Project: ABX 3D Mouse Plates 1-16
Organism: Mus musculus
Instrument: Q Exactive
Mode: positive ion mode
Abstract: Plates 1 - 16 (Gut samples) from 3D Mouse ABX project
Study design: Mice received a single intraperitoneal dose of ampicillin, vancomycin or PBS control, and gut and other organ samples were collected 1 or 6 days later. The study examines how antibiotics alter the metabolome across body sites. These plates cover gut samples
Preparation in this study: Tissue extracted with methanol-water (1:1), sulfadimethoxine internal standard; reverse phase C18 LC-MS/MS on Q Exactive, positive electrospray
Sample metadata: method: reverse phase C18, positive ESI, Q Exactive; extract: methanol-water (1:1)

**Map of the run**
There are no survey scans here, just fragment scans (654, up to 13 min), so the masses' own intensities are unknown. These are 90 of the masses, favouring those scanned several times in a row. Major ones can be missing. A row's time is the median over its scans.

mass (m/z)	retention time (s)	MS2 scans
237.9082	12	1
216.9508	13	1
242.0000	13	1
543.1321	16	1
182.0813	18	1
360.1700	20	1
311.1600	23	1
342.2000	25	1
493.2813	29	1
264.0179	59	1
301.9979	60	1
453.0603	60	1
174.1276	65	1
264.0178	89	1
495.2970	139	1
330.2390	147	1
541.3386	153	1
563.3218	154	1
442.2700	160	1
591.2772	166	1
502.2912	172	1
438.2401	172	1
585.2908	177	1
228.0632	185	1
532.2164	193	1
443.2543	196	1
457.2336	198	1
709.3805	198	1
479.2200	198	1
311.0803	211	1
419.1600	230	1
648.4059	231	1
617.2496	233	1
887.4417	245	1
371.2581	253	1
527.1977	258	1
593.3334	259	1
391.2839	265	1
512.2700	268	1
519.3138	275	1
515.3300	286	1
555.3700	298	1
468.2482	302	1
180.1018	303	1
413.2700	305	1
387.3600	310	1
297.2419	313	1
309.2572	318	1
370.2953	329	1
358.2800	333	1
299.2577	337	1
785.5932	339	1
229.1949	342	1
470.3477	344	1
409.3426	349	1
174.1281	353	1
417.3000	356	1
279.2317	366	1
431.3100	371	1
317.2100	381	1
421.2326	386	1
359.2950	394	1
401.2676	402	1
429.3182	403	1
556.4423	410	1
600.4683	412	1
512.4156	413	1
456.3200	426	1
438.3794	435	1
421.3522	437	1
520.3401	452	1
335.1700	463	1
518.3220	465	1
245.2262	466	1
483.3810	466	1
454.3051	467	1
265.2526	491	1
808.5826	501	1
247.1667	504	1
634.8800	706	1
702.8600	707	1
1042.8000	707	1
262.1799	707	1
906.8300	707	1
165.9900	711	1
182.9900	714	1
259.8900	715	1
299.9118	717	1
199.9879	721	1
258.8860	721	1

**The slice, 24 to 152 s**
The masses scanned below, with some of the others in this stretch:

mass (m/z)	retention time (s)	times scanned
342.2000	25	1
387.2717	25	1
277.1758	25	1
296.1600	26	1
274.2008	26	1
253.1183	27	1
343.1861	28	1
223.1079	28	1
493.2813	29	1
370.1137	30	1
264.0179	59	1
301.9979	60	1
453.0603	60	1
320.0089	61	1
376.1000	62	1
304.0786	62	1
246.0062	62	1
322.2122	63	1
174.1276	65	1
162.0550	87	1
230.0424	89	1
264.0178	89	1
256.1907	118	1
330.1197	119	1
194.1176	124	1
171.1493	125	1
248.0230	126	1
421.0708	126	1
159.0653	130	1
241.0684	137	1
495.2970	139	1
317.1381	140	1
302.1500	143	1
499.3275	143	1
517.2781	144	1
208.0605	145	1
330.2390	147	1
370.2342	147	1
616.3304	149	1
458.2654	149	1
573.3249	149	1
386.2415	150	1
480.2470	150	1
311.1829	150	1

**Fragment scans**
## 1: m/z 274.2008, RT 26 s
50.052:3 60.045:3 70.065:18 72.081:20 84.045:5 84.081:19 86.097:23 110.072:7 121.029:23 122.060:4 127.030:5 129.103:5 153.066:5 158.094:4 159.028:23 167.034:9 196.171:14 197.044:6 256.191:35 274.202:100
Mass differences fit H2O to 256.191. Likely formula C14H27NO4 ([M+H]+, ion C14H28NO4+). This scan alone may not settle the call.

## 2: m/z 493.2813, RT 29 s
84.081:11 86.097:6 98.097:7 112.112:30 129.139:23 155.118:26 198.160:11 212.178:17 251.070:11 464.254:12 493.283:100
Fragments: 464.254 C27H34N3O4+, 155.118 C8H15N2O+, 129.139 C7H17N2+, 112.112 C7H14N+. [M+H]+ of C28H36N4O4; a weak lead is O=C1C2c3cc(ccc3OC2c2ccc(O)cc2)C2CC(O)=NCCCN1CCCCNCCCN2 or something close to it.
Possible structures for C28H36N4O4 [M+H]+ (probability): O=C1C2c3cc(ccc3OC2c2ccc(O)cc2)C2CC(O)=NCCCN1CCCCNCCCN2: 36% | O=C1CC2NCCCNCCCCN(CCCN1)C(=O)C1c3c(cccc32)OC1c1ccc(O)cc1: 12% | O=C1CC2NCCCNCCCCN(CCCN1)C(=O)C=Cc1ccc(O)c(c1)Oc1ccc2cc1: 9% | O=C1CC2NCCCCNCCCN(CCCN1)C(=O)C1c3cc2ccc3OC1c1ccc(O)cc1: 6% | something else: 37%

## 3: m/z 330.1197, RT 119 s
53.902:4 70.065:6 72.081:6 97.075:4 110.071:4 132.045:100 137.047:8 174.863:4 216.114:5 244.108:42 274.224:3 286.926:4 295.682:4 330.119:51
Fragments with one fitting formula: 72.081 C4H10N+, 70.065 C4H8N+. No formula scored well. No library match.

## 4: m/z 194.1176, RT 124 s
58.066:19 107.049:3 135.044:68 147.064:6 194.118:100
Mass differences fit C3H9N to 135.044. Peaks explained: 135.044 C8H7O2+, 107.049 C7H7O+, 58.066 C3H8N+. Tentatively (4-carboxyphenyl)methyl-trimethylazanium, C[N+](C)(C)Cc1ccc(C(=O)O)cc1 (C11H16NO2, [M]+).
Possible structures for C11H16NO2 [M]+ (probability): (4-carboxyphenyl)methyl-trimethylazanium, C[N+](C)(C)Cc1ccc(C(=O)O)cc1: 58% | (3-carboxyphenyl)methyl-trimethylazanium, C[N+](C)(C)Cc1cccc(C(=O)O)c1: 6% | something else: 36%

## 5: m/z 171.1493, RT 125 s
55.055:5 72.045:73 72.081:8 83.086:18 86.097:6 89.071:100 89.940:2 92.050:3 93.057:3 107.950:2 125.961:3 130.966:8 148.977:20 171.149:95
Peaks explained: 89.071 C3H9N2O+, 72.045 C3H6NO+. Likely formula C9H18N2O ([M+H]+, ion C9H19N2O+).
Possible structures for C9H18N2O [M+H]+ (probability): 3-Cyclohexyl-1,1-dimethylurea, CN(C)C(=O)NC1CCCCC1: 28% | something else: 72%

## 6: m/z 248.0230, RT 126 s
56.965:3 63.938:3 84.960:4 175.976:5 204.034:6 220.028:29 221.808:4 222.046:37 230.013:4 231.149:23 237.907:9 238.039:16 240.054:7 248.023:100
Reads as calcium adduct ion (CaC10H10NO4+).

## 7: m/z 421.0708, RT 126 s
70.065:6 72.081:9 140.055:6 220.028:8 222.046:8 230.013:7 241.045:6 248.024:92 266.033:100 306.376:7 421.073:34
Fragments with one fitting formula: 72.081 C4H10N+, 70.065 C4H8N+. No formula scored well. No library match.

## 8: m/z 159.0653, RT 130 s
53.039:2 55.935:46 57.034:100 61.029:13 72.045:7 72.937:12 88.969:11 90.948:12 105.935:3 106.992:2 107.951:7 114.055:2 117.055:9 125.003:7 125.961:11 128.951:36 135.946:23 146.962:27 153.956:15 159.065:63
Peaks explained: 117.055 C5H9O3+, 61.029 C2H5O2+, 57.034 C3H5O+. Tentative composition C7H11O4+.

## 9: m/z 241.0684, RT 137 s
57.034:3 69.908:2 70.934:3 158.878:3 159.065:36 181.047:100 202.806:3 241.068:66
Mass differences fit C2H4O2 to 181.047. Fragment formulas: 181.047 C7H10NaO4+, 159.065 C7H11O4+. Likely triacetin, CC(=O)OCC(COC(C)=O)OC(C)=O (C9H14O6, [M+Na]+).
Possible structures for C9H14O6 [M+Na]+ (probability): triacetin, CC(=O)OCC(COC(C)=O)OC(C)=O: 78% | something else: 22%

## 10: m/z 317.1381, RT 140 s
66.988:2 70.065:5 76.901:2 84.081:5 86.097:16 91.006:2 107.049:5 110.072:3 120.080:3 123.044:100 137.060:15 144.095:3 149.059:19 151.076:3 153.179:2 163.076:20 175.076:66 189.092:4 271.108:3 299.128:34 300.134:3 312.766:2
Mass differences fit H2O to 299.128. Fragments with one fitting formula: 123.044 C7H7O2+, 86.097 C5H12N+, 84.081 C5H10N+, 70.065 C4H8N+. Commonly read as 86.097 (leucine or isoleucine immonium), though other structures fit. Formula candidates: C12H22N4O4P+, score 0.29. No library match.

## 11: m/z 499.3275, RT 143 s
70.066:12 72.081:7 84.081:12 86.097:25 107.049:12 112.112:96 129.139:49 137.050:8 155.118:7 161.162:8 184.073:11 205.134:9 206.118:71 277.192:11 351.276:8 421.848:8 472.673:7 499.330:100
[M+H]+ of C28H42N4O4; a weak lead is O=C(CCc1ccccc1O)NCCCNCCCCNCCCNC(=O)CCc1ccccc1O or something close to it.
Possible structures for C28H42N4O4 [M+H]+ (probability): O=C(CCc1ccccc1O)NCCCNCCCCNCCCNC(=O)CCc1ccccc1O: 17% | NCCCNCCCCN(CCCNC(=O)CCc1ccc(O)cc1)C(=O)CCc1ccc(O)cc1 (in silico): 7% | O=C(CCc1ccc(O)cc1)NCCCNCCCCNCCCNC(=O)CCc1ccc(O)cc1: 4% | something else: 72%

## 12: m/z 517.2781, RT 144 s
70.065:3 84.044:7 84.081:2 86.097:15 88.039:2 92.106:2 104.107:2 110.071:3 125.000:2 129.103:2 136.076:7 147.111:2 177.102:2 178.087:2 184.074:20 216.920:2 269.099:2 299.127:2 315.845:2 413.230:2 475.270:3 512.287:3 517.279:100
Fragments with one fitting formula: 136.076 C8H10NO+, 110.071 C5H8N3+, 86.097 C5H12N+, 84.044 C4H6NO+, 70.065 C4H8N+. Commonly read as 136.076 (tyrosine immonium), 84.044 (glutamate or glutamine fragment), 70.065 (proline immonium), though other structures fit. No formula scored well. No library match.

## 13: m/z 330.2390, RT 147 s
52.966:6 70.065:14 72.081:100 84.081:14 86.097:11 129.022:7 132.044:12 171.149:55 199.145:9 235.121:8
Assigned product ions: 171.149 C9H19N2O+, 132.044 C8H6NO+, 86.097 C5H12N+, 84.081 C5H10N+, 72.081 C4H10N+, 70.065 C4H8N+. Likely formula C16H31N3O4 ([M+H]+, ion C16H32N3O4+).
Possible structures for C16H31N3O4 [M+H]+ (probability): Val-Val-Leu, CC(C)CC(NC(=O)C(NC(=O)C(N)C(C)C)C(C)C)C(=O)O: 29% | Val-Val-Ile, CCC(C)C(NC(=O)C(NC(=O)C(N)C(C)C)C(C)C)C(=O)O: 18% | something else: 53%

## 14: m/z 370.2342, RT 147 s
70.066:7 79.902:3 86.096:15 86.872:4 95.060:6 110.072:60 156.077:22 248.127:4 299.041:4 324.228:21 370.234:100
Fragment formulas: 324.228 C17H30N3O3+, 156.077 C6H10N3O2+, 110.072 C5H8N3+. Tentative composition C18H32N3O5+.

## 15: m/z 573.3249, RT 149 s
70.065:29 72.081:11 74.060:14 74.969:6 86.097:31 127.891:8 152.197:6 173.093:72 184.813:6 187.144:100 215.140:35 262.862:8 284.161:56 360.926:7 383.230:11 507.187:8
Assigned ions: 284.161 C13H22N3O4+, 187.144 C9H19N2O2+, 173.093 C7H13N2O3+. Likely formula C25H44N6O9 ([M+H]+, ion C25H45N6O9+).

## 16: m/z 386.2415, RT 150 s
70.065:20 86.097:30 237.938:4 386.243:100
Tentative composition C20H33N3NaO3+. This ion alone may not settle the call.

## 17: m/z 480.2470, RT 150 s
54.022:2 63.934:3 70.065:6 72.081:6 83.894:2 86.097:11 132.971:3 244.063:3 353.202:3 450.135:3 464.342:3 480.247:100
Fragment formulas: 86.097 C5H12N+, 72.081 C4H10N+, 70.065 C4H8N+. Tentative composition C25H35N3NaO5+.
Possible structures for C25H35N3O5 [M+Na]+ (probability): CCCN(C)CC1Oc2ncc(-c3ccccc3OC)cc2C(=O)N(C(C)CO)CC1(C)O (in silico): 12% | something else: 88%

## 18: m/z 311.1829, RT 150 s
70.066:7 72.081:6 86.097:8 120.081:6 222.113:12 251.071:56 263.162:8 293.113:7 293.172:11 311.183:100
Fragments with one fitting formula: 120.081 C8H10N+, 86.097 C5H12N+, 72.081 C4H10N+, 70.066 C4H8N+. No formula scored well. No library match.

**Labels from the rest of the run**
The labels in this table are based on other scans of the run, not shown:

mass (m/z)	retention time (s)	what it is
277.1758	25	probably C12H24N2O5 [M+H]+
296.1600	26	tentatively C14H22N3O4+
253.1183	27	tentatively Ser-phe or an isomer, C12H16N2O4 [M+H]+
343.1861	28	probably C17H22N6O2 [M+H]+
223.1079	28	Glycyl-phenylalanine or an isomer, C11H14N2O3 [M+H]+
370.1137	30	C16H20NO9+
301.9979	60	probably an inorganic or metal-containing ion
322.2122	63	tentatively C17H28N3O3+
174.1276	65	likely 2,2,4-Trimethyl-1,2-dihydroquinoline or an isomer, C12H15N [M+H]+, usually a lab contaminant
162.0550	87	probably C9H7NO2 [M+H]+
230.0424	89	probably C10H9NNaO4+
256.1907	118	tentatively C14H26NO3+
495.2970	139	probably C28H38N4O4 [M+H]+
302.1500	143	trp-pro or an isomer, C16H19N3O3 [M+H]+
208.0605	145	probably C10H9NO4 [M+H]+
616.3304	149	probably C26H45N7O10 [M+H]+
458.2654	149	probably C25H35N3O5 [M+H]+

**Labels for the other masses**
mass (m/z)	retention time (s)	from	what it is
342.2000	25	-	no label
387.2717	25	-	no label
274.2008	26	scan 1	probably C14H27NO4 [M+H]+
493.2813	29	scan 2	tentatively O=C1C2c3cc(ccc3OC2c2ccc(O)cc2)C2CC(O)=NCCCN1CCCCNCCCN2 or an isomer, C28H36N4O4 [M+H]+
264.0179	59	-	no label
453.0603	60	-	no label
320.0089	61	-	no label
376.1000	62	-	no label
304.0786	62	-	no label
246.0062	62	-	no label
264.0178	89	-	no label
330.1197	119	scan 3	no label
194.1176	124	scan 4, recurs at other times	tentatively (4-carboxyphenyl)methyl-trimethylazanium, C11H16NO2 [M]+, usually a lab contaminant (perhaps background, or a peak's tail)
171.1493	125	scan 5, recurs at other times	probably C9H18N2O [M+H]+ (perhaps background, or a peak's tail)
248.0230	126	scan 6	probably a calcium adduct ion
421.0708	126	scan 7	no label
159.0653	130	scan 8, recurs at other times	tentatively C7H11O4+ (perhaps background, or a peak's tail)
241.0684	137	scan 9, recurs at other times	likely triacetin, C9H14O6 [M+Na]+ (perhaps background, or a peak's tail)
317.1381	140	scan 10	no label
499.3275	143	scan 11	tentatively O=C(CCc1ccccc1O)NCCCNCCCCNCCCNC(=O)CCc1ccccc1O or an isomer, C28H42N4O4 [M+H]+
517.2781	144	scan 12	no label
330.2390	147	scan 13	probably C16H31N3O4 [M+H]+
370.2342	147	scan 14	tentatively C18H32N3O5+
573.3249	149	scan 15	probably C25H44N6O9 [M+H]+
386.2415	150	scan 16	tentatively C20H33N3NaO3+
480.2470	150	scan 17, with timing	probably [M+Na]+ of the molecule that gives 458.2654 (C25H35N3O5)
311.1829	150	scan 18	no label

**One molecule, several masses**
- At 149 s, 2 masses probably come from one molecule, C25H35N3O5: 458.2654 [M+H]+ and 480.2470 [M+Na]+.